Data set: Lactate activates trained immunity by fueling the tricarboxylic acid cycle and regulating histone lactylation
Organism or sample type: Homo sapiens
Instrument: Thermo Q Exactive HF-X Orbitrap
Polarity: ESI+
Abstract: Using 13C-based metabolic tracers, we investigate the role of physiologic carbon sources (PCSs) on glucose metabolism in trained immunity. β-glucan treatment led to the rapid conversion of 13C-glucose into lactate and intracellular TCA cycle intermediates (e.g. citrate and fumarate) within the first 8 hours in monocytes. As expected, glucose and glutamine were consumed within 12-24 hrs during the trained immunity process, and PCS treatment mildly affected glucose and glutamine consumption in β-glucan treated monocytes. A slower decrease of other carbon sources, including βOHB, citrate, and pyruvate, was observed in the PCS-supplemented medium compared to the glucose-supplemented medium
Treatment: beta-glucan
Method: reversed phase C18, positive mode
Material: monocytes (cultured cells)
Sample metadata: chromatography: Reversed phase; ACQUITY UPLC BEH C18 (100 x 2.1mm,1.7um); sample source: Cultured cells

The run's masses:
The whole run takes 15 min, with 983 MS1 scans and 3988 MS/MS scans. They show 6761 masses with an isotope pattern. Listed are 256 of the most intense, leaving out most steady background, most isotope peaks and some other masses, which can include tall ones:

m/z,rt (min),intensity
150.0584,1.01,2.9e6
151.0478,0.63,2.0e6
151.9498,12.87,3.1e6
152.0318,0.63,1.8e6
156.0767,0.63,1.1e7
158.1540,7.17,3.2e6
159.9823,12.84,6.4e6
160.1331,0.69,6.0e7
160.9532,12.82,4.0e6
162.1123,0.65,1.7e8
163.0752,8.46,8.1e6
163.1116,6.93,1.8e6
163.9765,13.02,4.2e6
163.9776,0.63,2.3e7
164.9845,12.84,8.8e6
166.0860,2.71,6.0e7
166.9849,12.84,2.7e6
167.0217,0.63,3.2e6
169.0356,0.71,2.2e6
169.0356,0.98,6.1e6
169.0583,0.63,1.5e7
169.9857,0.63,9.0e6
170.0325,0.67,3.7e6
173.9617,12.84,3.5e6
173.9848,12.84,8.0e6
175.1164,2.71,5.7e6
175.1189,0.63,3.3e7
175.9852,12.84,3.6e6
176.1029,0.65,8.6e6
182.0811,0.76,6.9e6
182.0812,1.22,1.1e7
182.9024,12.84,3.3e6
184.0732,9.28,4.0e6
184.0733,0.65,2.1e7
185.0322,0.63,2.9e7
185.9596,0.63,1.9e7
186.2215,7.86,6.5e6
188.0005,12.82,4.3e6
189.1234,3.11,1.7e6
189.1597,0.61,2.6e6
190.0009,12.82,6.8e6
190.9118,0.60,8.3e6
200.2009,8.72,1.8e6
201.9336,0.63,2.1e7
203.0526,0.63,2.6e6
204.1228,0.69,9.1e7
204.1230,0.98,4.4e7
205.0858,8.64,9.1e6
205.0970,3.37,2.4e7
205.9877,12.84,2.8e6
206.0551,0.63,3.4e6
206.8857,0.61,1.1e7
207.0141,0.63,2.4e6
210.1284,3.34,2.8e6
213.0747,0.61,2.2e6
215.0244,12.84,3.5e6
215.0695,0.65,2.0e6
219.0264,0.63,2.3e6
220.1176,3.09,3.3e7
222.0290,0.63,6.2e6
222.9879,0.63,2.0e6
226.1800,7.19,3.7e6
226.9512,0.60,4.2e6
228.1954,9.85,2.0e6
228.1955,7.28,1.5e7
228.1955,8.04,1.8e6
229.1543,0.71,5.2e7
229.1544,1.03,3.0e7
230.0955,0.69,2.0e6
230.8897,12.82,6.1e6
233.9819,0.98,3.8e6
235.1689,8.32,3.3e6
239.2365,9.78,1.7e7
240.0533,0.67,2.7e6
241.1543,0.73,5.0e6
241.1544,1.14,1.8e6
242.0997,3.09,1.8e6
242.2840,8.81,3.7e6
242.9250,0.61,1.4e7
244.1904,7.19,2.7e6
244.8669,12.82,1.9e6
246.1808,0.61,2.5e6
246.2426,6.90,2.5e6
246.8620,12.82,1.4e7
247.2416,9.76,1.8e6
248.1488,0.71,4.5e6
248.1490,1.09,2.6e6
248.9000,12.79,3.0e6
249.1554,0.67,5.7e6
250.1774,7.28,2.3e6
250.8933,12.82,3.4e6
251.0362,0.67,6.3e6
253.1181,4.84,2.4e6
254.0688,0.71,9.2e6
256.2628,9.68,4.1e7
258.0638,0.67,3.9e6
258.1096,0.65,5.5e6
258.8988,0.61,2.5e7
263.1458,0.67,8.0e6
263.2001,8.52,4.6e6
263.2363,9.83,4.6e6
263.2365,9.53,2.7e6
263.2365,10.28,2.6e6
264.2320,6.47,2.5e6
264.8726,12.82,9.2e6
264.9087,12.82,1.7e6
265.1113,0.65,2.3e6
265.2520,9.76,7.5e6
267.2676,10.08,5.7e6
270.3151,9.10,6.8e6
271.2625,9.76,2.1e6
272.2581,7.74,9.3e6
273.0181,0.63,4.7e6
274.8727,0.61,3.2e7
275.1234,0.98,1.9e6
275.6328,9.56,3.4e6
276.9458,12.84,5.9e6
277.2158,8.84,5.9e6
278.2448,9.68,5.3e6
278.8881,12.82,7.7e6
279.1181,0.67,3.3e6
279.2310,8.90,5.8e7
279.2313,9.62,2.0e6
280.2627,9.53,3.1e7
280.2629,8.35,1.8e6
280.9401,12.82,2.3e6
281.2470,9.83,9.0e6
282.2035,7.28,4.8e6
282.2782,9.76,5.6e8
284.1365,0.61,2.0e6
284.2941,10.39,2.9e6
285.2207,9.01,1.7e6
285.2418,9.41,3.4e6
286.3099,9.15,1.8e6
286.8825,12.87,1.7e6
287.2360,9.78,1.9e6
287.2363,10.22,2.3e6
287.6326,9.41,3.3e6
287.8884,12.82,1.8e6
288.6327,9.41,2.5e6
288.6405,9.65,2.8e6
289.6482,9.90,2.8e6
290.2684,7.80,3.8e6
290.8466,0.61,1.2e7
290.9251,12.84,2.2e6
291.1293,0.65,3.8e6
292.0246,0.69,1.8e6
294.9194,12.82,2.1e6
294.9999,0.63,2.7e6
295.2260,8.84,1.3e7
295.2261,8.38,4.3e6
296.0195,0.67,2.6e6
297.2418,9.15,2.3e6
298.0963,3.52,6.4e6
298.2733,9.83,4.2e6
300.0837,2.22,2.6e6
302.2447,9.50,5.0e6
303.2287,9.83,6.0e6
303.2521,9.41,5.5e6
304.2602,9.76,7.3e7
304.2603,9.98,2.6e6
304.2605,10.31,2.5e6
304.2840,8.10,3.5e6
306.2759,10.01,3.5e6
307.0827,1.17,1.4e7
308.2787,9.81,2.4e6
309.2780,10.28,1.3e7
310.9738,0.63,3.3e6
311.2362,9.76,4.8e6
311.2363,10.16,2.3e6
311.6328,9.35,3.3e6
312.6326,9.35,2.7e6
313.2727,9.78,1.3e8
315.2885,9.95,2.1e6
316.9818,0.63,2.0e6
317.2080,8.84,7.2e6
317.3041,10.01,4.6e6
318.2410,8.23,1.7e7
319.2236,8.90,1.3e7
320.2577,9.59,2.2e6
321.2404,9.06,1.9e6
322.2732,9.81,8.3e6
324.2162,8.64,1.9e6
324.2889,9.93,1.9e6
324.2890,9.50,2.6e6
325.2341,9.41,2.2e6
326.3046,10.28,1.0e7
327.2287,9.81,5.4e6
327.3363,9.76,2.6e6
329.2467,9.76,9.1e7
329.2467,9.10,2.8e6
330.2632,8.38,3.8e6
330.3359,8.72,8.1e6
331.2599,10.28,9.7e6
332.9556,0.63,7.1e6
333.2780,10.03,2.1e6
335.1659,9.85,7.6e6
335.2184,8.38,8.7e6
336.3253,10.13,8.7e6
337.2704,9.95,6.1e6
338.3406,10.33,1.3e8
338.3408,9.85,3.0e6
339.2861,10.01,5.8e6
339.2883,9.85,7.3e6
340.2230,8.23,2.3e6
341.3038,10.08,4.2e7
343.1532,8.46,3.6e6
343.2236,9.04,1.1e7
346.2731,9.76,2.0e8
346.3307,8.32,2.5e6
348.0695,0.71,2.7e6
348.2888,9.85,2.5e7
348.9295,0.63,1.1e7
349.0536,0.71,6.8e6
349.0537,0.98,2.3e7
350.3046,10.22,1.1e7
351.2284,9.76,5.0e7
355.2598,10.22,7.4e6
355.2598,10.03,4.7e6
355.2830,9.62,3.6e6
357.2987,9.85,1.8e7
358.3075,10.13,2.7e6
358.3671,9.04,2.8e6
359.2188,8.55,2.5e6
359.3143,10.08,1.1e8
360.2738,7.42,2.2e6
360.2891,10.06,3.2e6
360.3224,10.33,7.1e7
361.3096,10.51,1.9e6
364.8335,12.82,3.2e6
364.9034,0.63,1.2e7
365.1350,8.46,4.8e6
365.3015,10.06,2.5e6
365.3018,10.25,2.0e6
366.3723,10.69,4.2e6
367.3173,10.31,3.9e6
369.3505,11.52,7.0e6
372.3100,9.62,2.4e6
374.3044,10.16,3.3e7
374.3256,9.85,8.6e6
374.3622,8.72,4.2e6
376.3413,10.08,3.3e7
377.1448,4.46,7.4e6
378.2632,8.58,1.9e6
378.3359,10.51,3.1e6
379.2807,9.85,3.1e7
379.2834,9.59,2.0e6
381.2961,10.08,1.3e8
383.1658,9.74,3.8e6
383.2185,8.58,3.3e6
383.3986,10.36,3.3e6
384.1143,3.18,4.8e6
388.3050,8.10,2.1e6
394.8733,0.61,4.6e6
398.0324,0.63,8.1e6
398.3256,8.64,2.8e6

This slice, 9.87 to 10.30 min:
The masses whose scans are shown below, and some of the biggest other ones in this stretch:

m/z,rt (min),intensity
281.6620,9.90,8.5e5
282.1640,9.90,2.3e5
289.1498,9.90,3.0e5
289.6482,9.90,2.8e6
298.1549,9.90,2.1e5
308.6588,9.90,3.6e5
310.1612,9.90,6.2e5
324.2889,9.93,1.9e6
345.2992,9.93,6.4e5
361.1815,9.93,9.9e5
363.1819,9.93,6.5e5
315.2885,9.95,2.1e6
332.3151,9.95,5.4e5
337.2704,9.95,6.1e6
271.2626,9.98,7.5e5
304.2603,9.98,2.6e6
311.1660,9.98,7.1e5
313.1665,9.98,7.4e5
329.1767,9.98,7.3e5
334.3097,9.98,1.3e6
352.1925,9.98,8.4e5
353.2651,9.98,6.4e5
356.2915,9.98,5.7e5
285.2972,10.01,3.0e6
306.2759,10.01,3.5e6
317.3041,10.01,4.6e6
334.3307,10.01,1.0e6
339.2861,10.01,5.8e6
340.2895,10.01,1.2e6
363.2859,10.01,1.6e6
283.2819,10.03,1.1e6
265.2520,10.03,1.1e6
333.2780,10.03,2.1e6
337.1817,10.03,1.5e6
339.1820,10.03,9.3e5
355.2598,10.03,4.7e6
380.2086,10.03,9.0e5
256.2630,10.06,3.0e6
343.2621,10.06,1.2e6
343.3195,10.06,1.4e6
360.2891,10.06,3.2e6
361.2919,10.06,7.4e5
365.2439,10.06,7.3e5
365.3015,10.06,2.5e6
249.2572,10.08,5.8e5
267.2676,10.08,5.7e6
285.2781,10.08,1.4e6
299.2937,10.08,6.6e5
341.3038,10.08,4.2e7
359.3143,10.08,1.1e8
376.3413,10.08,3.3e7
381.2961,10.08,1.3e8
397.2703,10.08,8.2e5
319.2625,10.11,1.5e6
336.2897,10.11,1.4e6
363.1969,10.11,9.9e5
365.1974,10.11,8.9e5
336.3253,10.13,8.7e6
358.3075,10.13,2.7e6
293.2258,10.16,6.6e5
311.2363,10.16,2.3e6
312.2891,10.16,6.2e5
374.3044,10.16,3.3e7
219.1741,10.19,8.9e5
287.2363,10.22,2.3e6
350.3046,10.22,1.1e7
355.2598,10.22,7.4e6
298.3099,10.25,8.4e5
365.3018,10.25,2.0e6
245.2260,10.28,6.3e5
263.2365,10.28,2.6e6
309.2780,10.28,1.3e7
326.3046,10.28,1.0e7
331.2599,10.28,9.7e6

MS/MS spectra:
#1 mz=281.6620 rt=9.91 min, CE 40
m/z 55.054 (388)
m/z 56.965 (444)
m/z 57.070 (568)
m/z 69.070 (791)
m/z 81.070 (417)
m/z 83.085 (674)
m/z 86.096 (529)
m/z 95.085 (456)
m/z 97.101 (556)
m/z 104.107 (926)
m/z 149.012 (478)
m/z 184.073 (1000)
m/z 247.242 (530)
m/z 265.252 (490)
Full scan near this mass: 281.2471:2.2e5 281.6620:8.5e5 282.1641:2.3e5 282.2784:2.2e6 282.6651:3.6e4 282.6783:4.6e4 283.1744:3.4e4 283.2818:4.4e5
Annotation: Fragments with one fitting formula: 81.070 C6H9+, 69.070 C5H9+, 57.070 C4H9+, 55.054 C4H7+. The spectrum may be mixed.

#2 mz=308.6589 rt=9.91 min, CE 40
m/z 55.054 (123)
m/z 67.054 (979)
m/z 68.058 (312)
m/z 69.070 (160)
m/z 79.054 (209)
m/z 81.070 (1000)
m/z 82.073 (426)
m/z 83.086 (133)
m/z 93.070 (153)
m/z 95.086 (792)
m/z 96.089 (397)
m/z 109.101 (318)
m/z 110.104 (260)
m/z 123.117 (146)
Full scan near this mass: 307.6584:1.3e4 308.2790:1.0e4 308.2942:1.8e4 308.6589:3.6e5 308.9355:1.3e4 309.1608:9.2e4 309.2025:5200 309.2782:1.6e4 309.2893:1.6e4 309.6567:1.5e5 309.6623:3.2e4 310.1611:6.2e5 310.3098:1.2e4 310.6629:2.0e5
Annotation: Fragments with one fitting formula: 95.086 C7H11+, 93.070 C7H9+, 83.086 C6H11+, 81.070 C6H9+, 79.054 C6H7+, 69.070 C5H9+, 67.054 C5H7+, 55.054 C4H7+.

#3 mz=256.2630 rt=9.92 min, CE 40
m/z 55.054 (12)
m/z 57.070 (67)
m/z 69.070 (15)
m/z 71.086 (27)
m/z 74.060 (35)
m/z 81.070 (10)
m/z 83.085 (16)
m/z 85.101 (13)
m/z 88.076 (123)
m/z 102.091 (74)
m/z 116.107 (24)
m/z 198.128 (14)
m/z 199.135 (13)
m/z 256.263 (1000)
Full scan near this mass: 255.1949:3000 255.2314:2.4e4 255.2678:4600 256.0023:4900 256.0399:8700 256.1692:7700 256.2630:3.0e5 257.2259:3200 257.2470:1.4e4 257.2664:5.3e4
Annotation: Composition C16H34NO+; not identified further. Class: Fatty Acyls.
Peaks:
- 55.054: C4H7+
- 57.070: C4H9+
- 69.070: C5H9+
- 71.086: C5H11+
- 74.060: C3H8NO+
- 81.070: C6H9+
- 83.085: C6H11+
- 85.101: C6H13+
- 88.076: C4H10NO+
- 102.091: C5H12NO+
- 116.107: C6H14NO+
- 256.263: C16H34NO+ (precursor)

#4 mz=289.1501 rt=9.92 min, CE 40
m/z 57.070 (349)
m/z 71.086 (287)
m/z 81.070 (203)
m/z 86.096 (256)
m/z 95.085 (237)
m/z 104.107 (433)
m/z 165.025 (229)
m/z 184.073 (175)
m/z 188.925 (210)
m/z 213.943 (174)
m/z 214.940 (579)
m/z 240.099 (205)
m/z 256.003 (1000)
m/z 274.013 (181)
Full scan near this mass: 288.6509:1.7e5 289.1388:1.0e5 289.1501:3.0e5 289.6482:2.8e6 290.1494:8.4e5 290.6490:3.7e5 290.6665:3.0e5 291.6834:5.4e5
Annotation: Fragments with one fitting formula: 104.107 C5H14NO+, 86.096 C5H12N+, 81.070 C6H9+, 71.086 C5H11+, 57.070 C4H9+. Possible markers: 104.107 (choline). The spectrum may be mixed.

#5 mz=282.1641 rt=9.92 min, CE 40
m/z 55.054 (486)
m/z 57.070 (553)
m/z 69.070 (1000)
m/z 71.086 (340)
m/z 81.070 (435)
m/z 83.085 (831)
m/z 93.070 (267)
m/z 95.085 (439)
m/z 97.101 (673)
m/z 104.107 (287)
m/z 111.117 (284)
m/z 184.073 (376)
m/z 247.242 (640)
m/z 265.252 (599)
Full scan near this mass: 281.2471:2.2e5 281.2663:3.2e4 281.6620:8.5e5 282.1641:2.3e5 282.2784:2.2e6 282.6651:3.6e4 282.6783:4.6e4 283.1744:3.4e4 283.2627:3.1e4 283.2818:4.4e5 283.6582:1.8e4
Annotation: Fragments with one fitting formula: 111.117 C8H15+, 104.107 C5H14NO+, 97.101 C7H13+, 95.085 C7H11+, 93.070 C7H9+, 83.085 C6H11+, 81.070 C6H9+, 71.086 C5H11+, 69.070 C5H9+, 57.070 C4H9+, 55.054 C4H7+. Possible markers: 104.107 (choline). The spectrum may be mixed.

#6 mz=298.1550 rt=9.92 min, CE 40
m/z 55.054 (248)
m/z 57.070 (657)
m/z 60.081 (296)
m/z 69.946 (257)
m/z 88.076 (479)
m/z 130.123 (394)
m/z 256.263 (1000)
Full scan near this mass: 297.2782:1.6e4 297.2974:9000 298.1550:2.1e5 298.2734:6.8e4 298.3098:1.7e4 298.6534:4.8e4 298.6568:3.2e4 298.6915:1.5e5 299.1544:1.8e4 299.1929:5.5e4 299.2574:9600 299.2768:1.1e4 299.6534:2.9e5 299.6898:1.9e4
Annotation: Fragments with one fitting formula: 130.123 C7H16NO+, 88.076 C4H10NO+, 60.081 C3H10N+, 57.070 C4H9+, 55.054 C4H7+. The spectrum may be mixed.

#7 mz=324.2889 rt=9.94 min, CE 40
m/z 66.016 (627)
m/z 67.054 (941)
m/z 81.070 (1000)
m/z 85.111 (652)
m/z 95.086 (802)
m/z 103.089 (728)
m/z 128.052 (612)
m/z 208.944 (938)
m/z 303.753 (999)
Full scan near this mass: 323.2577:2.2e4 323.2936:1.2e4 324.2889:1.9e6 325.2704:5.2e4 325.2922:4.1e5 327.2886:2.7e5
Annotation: Composition C20H38NO2+; not identified further. Some main peaks are unassigned, so the spectrum may be mixed.

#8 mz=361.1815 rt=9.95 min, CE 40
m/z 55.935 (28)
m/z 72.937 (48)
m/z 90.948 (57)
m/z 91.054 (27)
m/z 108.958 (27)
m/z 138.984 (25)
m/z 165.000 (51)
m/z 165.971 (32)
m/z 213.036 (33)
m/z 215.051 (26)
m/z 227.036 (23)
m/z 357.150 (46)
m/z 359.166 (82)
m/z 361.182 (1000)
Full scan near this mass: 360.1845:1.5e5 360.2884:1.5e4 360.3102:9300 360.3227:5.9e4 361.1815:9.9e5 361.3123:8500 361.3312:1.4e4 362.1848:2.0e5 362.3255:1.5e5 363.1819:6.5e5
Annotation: Fragments with one fitting formula: 91.054 C7H7+. Possible markers: 91.054 (benzyl or tropylium).

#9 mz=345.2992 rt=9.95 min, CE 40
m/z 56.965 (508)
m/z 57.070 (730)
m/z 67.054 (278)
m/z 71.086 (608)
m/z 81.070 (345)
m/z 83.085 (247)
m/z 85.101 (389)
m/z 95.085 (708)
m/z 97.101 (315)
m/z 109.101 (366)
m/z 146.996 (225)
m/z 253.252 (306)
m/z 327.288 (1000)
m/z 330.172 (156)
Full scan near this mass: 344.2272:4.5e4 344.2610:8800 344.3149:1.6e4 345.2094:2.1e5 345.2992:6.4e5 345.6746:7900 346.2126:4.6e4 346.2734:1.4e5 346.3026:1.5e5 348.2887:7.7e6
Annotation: Probably MG 17:0, C20H40O4, as [M+H]+.
Peaks:
- 57.070: C4H9+
- 67.054: C5H7+
- 71.086: C5H11+
- 81.070: C6H9+
- 83.085: C6H11+
- 85.101: C6H13+
- 95.085: C7H11+
- 97.101: C7H13+
- 109.101: C8H13+
- 253.252: C17H33O+ (C3H8O3 lost)
- 327.288: C20H39O3+ (H2O lost)

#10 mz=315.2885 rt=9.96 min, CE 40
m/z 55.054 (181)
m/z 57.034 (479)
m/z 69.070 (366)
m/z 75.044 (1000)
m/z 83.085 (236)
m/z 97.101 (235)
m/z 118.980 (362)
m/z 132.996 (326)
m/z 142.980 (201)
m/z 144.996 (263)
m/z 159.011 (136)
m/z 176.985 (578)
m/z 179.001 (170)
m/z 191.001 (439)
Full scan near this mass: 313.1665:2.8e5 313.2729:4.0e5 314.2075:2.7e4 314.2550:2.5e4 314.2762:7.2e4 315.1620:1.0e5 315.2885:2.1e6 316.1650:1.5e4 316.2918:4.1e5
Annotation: Ion formula probably C19H39O3+. Some main peaks are unassigned, so the spectrum may be mixed.

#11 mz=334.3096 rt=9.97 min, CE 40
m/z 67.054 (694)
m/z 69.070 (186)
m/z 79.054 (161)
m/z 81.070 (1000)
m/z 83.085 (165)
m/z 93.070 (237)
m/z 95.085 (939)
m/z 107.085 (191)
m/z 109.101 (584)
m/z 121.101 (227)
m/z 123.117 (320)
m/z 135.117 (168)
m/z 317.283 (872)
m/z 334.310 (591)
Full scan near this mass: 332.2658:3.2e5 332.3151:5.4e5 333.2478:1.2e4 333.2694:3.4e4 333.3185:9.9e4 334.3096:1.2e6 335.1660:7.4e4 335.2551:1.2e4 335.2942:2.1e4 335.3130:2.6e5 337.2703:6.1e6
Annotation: Composition C22H40NO+; not identified further. Class: Fatty Acyls.
Peaks:
- 67.054: C5H7+
- 69.070: C5H9+
- 79.054: C6H7+
- 81.070: C6H9+
- 83.085: C6H11+
- 93.070: C7H9+
- 95.085: C7H11+
- 107.085: C8H11+
- 109.101: C8H13+
- 121.101: C9H13+
- 123.117: C9H15+
- 135.117: C10H15+
- 317.283: C22H37O+ (NH3 lost)
- 334.310: C22H40NO+ (precursor)

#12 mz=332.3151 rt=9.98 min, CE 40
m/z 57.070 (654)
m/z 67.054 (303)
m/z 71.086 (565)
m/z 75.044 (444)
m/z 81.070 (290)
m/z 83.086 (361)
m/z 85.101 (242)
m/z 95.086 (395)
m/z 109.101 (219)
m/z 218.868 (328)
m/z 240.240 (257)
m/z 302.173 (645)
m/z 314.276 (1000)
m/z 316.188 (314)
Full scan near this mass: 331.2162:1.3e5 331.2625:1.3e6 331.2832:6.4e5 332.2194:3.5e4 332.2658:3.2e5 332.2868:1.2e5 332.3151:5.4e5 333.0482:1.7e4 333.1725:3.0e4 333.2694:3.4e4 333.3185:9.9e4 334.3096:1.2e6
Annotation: Elutes with scan 10, and the two masses fit one molecule, C19H38O3, as [M+H]+ there and [M+NH4]+ here. The ion is then C19H42NO3+.

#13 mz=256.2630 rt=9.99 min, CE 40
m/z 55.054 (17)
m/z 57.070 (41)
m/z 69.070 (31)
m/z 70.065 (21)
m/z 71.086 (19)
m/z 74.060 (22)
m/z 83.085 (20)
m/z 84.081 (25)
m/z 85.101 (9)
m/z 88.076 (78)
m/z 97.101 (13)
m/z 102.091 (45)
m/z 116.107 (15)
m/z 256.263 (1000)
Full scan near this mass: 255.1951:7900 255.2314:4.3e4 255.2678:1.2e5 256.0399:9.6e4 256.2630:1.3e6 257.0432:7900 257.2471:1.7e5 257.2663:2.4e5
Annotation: Neutral formula C16H33NO ([M+H]+); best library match Palmitamide, SMILES CCCCCCCCCCCCCCCC(N)=O. Chain isomers are possible. Class: Lipids and lipid-like molecules > Fatty Acyls.
Peaks:
- 55.054: C4H7+
- 57.070: C4H9+
- 69.070: C5H9+
- 71.086: C5H11+
- 74.060: C3H8NO+
- 83.085: C6H11+
- 85.101: C6H13+
- 88.076: C4H10NO+
- 97.101: C7H13+
- 102.091: C5H12NO+
- 116.107: C6H14NO+
- 256.263: C16H34NO+ (precursor)

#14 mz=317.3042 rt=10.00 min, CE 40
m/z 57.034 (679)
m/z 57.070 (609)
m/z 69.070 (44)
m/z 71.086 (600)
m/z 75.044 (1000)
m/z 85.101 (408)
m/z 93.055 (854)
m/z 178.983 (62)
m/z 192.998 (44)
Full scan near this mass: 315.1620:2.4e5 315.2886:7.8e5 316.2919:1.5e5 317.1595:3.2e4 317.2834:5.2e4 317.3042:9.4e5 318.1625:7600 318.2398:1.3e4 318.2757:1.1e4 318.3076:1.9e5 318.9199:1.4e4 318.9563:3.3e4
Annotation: Level 3: C19H40O3 | [M+H]+ | MG O-16:0 or isomer. (ether monoacylglycerol).
Peaks:
- 57.034: C3H5O+
- 57.070: C4H9+
- 69.070: C5H9+
- 71.086: C5H11+
- 75.044: C3H7O2+
- 85.101: C6H13+
- 93.055: C3H9O3+

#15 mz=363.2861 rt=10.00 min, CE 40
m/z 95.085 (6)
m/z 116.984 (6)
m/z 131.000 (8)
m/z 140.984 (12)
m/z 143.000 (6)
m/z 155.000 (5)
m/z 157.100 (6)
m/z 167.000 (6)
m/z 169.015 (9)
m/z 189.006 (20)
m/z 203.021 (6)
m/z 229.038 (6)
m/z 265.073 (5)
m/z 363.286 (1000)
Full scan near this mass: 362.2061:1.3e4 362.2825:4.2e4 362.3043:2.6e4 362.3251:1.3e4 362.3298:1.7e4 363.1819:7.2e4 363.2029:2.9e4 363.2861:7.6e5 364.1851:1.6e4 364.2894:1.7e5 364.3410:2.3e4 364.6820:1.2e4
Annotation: Composition C21H40NaO3+; not identified further. Another ion of the same compound would help confirm this.

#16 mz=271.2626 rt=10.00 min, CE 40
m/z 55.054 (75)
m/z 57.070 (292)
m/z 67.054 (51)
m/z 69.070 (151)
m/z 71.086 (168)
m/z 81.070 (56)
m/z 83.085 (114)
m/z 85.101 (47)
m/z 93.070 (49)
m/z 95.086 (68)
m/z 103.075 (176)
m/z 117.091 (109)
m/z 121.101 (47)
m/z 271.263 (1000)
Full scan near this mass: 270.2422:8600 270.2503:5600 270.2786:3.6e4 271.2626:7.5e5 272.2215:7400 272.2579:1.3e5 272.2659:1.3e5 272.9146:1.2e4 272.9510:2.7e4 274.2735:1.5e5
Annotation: C17H35O2+; most likely C17H34O2 as [M+H]+. No structure assigned. Class: Fatty Acyls.
Peaks:
- 55.054: C4H7+
- 57.070: C4H9+
- 67.054: C5H7+
- 69.070: C5H9+
- 71.086: C5H11+
- 81.070: C6H9+
- 83.085: C6H11+
- 85.101: C6H13+
- 93.070: C7H9+
- 95.086: C7H11+
- 103.075: C5H11O2+
- 117.091: C6H13O2+
- 121.101: C9H13+
- 271.263: C17H35O2+ (precursor)
Ranked candidates for C17H34O2 [M+H]+:
- 0.19 Methyl hexadecanoate, CCCCCCCCCCCCCCCC(=O)OC
- 0.81 something else

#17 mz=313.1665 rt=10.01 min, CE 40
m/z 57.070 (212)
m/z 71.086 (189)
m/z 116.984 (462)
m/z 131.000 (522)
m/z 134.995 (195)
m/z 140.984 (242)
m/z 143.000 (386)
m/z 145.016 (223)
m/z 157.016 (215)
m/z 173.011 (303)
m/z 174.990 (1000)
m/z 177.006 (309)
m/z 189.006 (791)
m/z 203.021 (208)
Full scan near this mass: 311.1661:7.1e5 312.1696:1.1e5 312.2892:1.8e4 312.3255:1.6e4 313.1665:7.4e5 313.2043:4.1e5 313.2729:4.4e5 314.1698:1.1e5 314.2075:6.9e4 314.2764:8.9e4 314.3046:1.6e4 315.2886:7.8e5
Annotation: Fragments with one fitting formula: 71.086 C5H11+, 57.070 C4H9+. The spectrum may be mixed.

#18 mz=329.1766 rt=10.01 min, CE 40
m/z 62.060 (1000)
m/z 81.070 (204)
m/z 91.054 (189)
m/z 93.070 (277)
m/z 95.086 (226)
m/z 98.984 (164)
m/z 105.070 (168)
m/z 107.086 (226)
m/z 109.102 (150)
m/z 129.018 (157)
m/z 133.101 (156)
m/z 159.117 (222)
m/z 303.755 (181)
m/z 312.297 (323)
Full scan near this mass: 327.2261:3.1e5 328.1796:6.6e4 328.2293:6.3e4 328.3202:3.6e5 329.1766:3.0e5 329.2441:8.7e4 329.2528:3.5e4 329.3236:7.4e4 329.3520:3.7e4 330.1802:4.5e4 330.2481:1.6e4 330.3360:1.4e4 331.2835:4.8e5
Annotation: Fragments with one fitting formula: 159.117 C12H15+, 133.101 C10H13+, 109.102 C8H13+, 107.086 C8H11+, 105.070 C8H9+, 95.086 C7H11+, 93.070 C7H9+, 91.054 C7H7+, 81.070 C6H9+, 62.060 C2H8NO+. Possible markers: 91.054 (benzyl or tropylium).

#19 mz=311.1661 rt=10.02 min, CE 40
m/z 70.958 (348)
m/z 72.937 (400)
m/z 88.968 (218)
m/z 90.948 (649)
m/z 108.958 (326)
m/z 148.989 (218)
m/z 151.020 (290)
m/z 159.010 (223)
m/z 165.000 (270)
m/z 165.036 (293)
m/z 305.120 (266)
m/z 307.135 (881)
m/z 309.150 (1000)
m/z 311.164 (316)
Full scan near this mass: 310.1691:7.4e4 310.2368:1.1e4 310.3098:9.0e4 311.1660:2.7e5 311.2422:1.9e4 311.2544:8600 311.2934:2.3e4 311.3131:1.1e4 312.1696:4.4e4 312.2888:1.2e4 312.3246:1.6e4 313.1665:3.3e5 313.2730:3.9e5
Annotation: Unknown.

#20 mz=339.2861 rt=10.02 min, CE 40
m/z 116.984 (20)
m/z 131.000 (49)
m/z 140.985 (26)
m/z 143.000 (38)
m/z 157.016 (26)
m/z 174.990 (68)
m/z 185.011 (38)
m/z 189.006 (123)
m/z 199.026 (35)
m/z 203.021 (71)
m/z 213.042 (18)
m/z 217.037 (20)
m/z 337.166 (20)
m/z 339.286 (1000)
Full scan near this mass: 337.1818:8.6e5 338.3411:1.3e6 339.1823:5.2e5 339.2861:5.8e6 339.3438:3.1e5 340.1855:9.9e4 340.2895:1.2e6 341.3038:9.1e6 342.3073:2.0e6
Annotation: Comes out with scan 14, and together they fit one molecule, C19H40O3, as [M+H]+ there and [M+Na]+ here. The ion is then C19H40NaO3+.

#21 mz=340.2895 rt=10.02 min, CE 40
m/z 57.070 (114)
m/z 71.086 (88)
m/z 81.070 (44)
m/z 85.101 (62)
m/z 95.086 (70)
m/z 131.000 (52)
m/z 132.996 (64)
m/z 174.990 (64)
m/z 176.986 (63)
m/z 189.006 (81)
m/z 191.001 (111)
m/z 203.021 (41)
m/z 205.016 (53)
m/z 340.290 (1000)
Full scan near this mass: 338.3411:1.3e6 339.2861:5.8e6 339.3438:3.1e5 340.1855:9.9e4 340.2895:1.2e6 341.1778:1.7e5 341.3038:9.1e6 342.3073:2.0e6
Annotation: Fragments with one fitting formula: 95.086 C7H11+, 85.101 C6H13+, 81.070 C6H9+, 71.086 C5H11+, 57.070 C4H9+.

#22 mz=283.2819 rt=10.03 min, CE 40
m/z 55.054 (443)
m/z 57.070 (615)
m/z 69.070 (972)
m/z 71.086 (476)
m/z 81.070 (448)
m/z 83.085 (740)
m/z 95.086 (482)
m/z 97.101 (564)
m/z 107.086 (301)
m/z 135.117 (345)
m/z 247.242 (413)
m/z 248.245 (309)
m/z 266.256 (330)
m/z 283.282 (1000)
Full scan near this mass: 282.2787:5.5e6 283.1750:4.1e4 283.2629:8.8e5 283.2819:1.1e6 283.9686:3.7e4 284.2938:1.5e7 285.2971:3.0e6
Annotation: Mass differences fit NH3 to 266.256, H2O + NH3 to 248.245. Fragments with one fitting formula: 83.085 C6H11+, 81.070 C6H9+, 71.086 C5H11+, 69.070 C5H9+, 57.070 C4H9+, 55.054 C4H7+.

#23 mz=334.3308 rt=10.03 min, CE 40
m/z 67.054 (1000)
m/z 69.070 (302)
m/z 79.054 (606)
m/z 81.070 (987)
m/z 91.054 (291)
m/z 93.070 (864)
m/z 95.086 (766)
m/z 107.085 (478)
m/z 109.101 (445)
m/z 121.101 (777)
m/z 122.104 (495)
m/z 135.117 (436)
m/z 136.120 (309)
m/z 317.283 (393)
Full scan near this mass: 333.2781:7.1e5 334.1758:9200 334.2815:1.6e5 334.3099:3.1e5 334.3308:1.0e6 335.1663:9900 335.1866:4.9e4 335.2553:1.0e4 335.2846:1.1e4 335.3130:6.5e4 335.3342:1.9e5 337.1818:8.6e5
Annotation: Elutes with scan 14, and together they fit one molecule, C19H40O3, as [M+H]+ there and [M+NH4]+ here. Tentatively the lipid MG O-16:0 (C19H40O3, [M+NH4]+). Another ion of the same compound would help confirm this.
Peaks:
- 67.054: C5H7+
- 69.070: C5H9+
- 79.054: C6H7+
- 81.070: C6H9+
- 93.070: C7H9+
- 95.086: C7H11+
- 107.085: C8H11+
- 109.101: C8H13+
- 121.101: C9H13+
- 135.117: C10H15+

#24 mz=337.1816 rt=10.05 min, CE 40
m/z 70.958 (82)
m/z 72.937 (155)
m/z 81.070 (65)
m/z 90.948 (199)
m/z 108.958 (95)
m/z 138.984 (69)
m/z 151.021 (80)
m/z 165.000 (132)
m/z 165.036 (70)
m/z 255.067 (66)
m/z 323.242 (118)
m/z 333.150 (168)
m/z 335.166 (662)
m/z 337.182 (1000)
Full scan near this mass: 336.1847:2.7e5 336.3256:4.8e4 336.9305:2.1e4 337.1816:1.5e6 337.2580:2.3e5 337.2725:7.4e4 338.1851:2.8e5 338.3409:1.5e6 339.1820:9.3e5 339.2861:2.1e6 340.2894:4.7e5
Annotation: Fragments with one fitting formula: 81.070 C6H9+.

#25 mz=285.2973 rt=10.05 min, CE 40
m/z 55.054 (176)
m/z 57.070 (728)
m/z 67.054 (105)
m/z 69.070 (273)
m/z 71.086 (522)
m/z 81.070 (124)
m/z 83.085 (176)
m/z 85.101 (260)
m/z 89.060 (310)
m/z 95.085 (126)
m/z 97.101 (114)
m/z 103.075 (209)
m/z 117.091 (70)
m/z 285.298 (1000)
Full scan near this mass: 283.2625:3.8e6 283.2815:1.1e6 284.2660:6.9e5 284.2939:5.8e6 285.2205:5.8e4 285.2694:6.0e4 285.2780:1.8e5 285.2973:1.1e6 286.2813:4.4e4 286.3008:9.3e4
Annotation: Fragments with one fitting formula: 85.101 C6H13+, 83.085 C6H11+, 81.070 C6H9+, 71.086 C5H11+, 69.070 C5H9+, 67.054 C5H7+, 57.070 C4H9+, 55.054 C4H7+.

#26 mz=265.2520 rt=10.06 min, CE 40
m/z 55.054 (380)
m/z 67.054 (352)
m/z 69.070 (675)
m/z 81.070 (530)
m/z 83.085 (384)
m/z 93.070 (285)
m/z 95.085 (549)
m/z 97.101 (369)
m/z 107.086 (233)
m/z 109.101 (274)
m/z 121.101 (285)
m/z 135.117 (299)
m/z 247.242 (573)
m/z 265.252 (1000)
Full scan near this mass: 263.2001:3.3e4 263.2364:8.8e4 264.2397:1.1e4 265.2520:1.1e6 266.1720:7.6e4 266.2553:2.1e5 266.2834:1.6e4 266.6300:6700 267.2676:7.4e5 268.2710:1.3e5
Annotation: Composition C18H33O+; not identified further. Class: Fatty Acyls.
Peaks:
- 55.054: C4H7+
- 67.054: C5H7+
- 69.070: C5H9+
- 81.070: C6H9+
- 83.085: C6H11+
- 93.070: C7H9+
- 95.085: C7H11+
- 97.101: C7H13+
- 107.086: C8H11+
- 109.101: C8H13+
- 121.101: C9H13+
- 135.117: C10H15+
- 247.242: C18H31+ (H2O lost)
- 265.252: C18H33O+ (precursor)

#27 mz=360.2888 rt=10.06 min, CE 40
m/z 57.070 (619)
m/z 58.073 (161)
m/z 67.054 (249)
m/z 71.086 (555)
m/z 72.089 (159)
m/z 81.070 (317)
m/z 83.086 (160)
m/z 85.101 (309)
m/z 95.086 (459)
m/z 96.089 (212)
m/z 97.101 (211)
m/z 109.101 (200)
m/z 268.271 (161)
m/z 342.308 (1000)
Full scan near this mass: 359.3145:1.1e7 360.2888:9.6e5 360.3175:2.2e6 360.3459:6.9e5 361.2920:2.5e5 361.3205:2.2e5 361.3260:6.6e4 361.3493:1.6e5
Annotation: Ion formula probably C23H38NO2+. The spectrum may be mixed.
Peaks:
- 57.070: C4H9+
- 67.054: C5H7+
- 71.086: C5H11+
- 81.070: C6H9+
- 83.086: C6H11+
- 85.101: C6H13+
- 95.086: C7H11+
- 97.101: C7H13+
- 109.101: C8H13+

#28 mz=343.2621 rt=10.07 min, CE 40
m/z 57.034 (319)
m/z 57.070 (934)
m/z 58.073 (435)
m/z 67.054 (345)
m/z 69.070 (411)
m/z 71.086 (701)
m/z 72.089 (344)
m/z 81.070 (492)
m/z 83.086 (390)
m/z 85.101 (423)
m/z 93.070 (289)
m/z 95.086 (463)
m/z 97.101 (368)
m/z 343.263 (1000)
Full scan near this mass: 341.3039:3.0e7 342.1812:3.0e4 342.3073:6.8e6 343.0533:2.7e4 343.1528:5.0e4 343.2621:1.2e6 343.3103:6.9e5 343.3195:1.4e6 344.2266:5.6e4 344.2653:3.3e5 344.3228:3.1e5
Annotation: Elutes with scan 27, and the two masses fit one molecule, C23H34O2, as [M+NH4]+ there and [M+H]+ here. So this ion is probably C23H35O2+.
Peaks:
- 57.034: C3H5O+
- 57.070: C4H9+
- 67.054: C5H7+
- 69.070: C5H9+
- 71.086: C5H11+
- 81.070: C6H9+
- 83.086: C6H11+
- 85.101: C6H13+
- 93.070: C7H9+
- 95.086: C7H11+
- 97.101: C7H13+
- 343.263: C23H35O2+ (precursor)

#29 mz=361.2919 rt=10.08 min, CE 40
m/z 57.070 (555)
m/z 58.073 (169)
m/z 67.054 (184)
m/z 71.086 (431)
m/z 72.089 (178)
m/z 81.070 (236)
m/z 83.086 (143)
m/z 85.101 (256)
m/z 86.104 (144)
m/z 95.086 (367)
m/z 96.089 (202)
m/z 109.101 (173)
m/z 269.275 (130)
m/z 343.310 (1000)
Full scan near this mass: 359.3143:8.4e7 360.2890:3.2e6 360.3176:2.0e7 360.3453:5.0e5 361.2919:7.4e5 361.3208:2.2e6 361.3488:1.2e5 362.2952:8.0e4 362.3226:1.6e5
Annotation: Fragments with one fitting formula: 109.101 C8H13+, 95.086 C7H11+, 85.101 C6H13+, 83.086 C6H11+, 81.070 C6H9+, 71.086 C5H11+, 67.054 C5H7+, 57.070 C4H9+. The spectrum may be mixed.

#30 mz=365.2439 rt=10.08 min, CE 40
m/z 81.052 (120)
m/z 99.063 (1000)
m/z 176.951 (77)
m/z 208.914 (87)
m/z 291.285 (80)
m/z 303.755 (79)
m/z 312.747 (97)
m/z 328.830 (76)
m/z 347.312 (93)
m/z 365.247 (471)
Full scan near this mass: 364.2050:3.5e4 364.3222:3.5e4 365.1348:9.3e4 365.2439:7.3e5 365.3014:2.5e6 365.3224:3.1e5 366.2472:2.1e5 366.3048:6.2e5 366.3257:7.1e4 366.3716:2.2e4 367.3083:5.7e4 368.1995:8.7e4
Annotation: Elutes with scan 27, and together they fit one molecule, C23H34O2, as [M+NH4]+ there and [M+Na]+ here. So this ion is probably C23H34NaO2+.

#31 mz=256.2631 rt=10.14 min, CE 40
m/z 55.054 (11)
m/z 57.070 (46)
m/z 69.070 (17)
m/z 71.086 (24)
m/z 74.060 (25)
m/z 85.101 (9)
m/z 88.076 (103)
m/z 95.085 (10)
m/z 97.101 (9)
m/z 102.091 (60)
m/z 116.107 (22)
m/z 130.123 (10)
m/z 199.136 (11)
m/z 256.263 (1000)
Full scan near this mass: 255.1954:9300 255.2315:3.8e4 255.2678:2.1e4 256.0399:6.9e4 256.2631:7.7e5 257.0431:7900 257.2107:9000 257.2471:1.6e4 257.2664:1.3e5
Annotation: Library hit: Palmitamide; C16H33NO; [M+H]+; CCCCCCCCCCCCCCCC(N)=O. The spectrum does not place double bonds or branches. Compound class: Fatty Acyls.
Peaks:
- 55.054: C4H7+
- 57.070: C4H9+
- 69.070: C5H9+
- 71.086: C5H11+
- 74.060: C3H8NO+
- 85.101: C6H13+
- 88.076: C4H10NO+
- 95.085: C7H11+
- 97.101: C7H13+
- 102.091: C5H12NO+
- 116.107: C6H14NO+
- 130.123: C7H16NO+
- 256.263: C16H34NO+ (precursor)

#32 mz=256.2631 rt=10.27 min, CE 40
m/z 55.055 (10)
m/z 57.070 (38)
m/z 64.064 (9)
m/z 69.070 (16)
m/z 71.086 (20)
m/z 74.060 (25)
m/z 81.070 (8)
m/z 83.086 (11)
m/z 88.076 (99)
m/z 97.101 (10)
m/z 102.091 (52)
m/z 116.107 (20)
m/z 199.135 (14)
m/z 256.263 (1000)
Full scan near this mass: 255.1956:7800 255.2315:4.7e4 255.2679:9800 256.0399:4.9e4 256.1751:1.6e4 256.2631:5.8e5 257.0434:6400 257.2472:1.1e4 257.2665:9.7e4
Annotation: Level 2: Palmitamide | C16H33NO | [M+H]+ | CCCCCCCCCCCCCCCC(N)=O Branching and double-bond position are not determined by this spectrum. Class: Lipids and lipid-like molecules / Fatty Acyls.
Peaks:
- 55.055: C4H7+
- 57.070: C4H9+
- 69.070: C5H9+
- 71.086: C5H11+
- 74.060: C3H8NO+
- 81.070: C6H9+
- 83.086: C6H11+
- 88.076: C4H10NO+
- 97.101: C7H13+
- 102.091: C5H12NO+
- 116.107: C6H14NO+
- 256.263: C16H34NO+ (precursor)

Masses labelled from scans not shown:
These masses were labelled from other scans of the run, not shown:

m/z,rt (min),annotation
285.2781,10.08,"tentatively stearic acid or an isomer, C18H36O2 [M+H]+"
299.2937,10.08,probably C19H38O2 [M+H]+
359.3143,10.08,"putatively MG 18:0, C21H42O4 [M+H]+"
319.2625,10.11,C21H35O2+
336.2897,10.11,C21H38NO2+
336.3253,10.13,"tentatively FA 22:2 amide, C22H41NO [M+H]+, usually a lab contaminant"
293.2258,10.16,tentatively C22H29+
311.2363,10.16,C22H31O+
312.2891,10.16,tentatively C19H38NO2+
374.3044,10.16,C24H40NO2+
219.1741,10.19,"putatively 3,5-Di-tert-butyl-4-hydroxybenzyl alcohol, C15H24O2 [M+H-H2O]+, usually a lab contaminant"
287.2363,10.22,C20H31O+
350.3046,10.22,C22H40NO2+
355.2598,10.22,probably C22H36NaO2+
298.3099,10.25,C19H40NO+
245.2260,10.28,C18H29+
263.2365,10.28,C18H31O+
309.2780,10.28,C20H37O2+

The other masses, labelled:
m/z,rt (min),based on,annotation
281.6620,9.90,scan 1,unknown
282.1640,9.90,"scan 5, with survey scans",probably an isotope peak of 281.6620
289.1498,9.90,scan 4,unknown
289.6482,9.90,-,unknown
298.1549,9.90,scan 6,unknown
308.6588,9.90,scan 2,unknown
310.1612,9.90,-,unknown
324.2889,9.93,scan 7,probably C20H38NO2+ (the spectrum may be mixed)
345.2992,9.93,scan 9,"likely MG 17:0, C20H40O4 [M+H]+"
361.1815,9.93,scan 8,unknown
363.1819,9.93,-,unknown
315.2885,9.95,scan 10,"tentatively C19H39O3+ (the spectrum may be mixed), which with 337.2704 and 332.3151 fits [M+H]+ of C19H38O3"
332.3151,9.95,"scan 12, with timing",probably [M+NH4]+ of the molecule that gives 315.2885 (tentatively C19H38O3)
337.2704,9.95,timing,probably [M+Na]+ of the molecule that gives 315.2885 (tentatively C19H38O3)
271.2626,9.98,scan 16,probably C17H34O2 [M+H]+
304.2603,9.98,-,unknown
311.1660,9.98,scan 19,unknown
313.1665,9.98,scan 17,unknown
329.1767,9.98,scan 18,unknown
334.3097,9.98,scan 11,C22H40NO+
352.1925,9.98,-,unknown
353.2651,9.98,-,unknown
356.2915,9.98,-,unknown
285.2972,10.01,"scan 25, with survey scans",probably an isotope peak of 284.2939
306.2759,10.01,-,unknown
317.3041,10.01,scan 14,"tentatively MG O-16:0 or an isomer, C19H40O3 [M+H]+"
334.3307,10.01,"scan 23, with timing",probably [M+NH4]+ of the molecule that gives 317.3041 (tentatively MG O-16:0 or an isomer)
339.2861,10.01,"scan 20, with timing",probably [M+Na]+ of the molecule that gives 317.3041 (tentatively MG O-16:0 or an isomer)
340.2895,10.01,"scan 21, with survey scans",probably an isotope peak of 339.2861
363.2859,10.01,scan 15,probably C21H40NaO3+
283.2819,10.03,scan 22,unknown
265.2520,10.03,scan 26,C18H33O+
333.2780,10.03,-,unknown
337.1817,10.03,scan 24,unknown
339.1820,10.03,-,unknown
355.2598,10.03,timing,probably [M+K]+ of the molecule that gives 317.3041 (tentatively MG O-16:0 or an isomer)
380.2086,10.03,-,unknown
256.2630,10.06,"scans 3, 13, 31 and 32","putatively Palmitamide or an isomer, C16H33NO [M+H]+, usually a lab contaminant"
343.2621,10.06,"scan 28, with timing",probably [M+H]+ of the molecule that gives 360.2891 (tentatively C23H34O2)
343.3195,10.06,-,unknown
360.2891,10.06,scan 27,"tentatively C23H38NO2+ (the spectrum may be mixed), which with 343.2621 and 365.2439 fits [M+NH4]+ of C23H34O2"
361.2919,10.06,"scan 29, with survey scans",probably an isotope peak of 360.2891
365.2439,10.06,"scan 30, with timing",probably [M+Na]+ of the molecule that gives 360.2891 (tentatively C23H34O2)
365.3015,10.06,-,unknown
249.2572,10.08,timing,probably [M+H-2H2O]+ of the molecule that gives 285.2781 (tentatively stearic acid or an isomer)
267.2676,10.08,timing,probably [M+H-H2O]+ of the molecule that gives 285.2781 (tentatively stearic acid or an isomer)
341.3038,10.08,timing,probably [M+H-H2O]+ of the molecule that gives 359.3143 (putatively MG 18:0)
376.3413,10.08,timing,probably [M+NH4]+ of the molecule that gives 359.3143 (putatively MG 18:0)
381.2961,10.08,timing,probably [M+Na]+ of the molecule that gives 359.3143 (putatively MG 18:0)
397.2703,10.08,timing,probably [M+K]+ of the molecule that gives 359.3143 (putatively MG 18:0)
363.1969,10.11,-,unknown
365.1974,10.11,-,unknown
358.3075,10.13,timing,"probably [M+Na]+ of the molecule that gives 336.3253 (tentatively FA 22:2 amide), usually a lab contaminant"
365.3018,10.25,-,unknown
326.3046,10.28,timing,probably [M+NH4]+ of the molecule that gives 309.2780 (C20H36O2)
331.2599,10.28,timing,probably [M+Na]+ of the molecule that gives 309.2780 (C20H36O2)

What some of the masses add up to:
- At 9.95 min, 3 masses probably come from one molecule, C19H38O3: 315.2885 [M+H]+, 337.2704 [M+Na]+ and 332.3151 [M+NH4]+.
- At 10.01 min, 4 masses probably come from one molecule, tentatively MG O-16:0 or an isomer (C19H40O3): 317.3041 [M+H]+, 339.2861 [M+Na]+, 334.3307 [M+NH4]+ and 355.2598 [M+K]+.
- At 10.06 min, 3 masses probably come from one molecule, C23H34O2: 360.2891 [M+NH4]+, 343.2621 [M+H]+ and 365.2439 [M+Na]+.
- At 10.08 min, 5 masses probably come from one molecule, putatively MG 18:0 (C21H42O4): 359.3143 [M+H]+, 381.2961 [M+Na]+, 376.3413 [M+NH4]+, 397.2703 [M+K]+ and 341.3038 [M+H-H2O]+.
- At 10.08 min, 3 masses probably come from one molecule, tentatively stearic acid or an isomer (C18H36O2): 285.2781 [M+H]+, 267.2676 [M+H-H2O]+ and 249.2572 [M+H-2H2O]+.
- At 10.13 min, 2 masses probably come from one molecule, tentatively FA 22:2 amide (C22H41NO), usually a lab contaminant: 336.3253 [M+H]+ and 358.3075 [M+Na]+.
- At 10.28 min, 3 masses probably come from one molecule, C20H36O2: 309.2780 [M+H]+, 331.2599 [M+Na]+ and 326.3046 [M+NH4]+.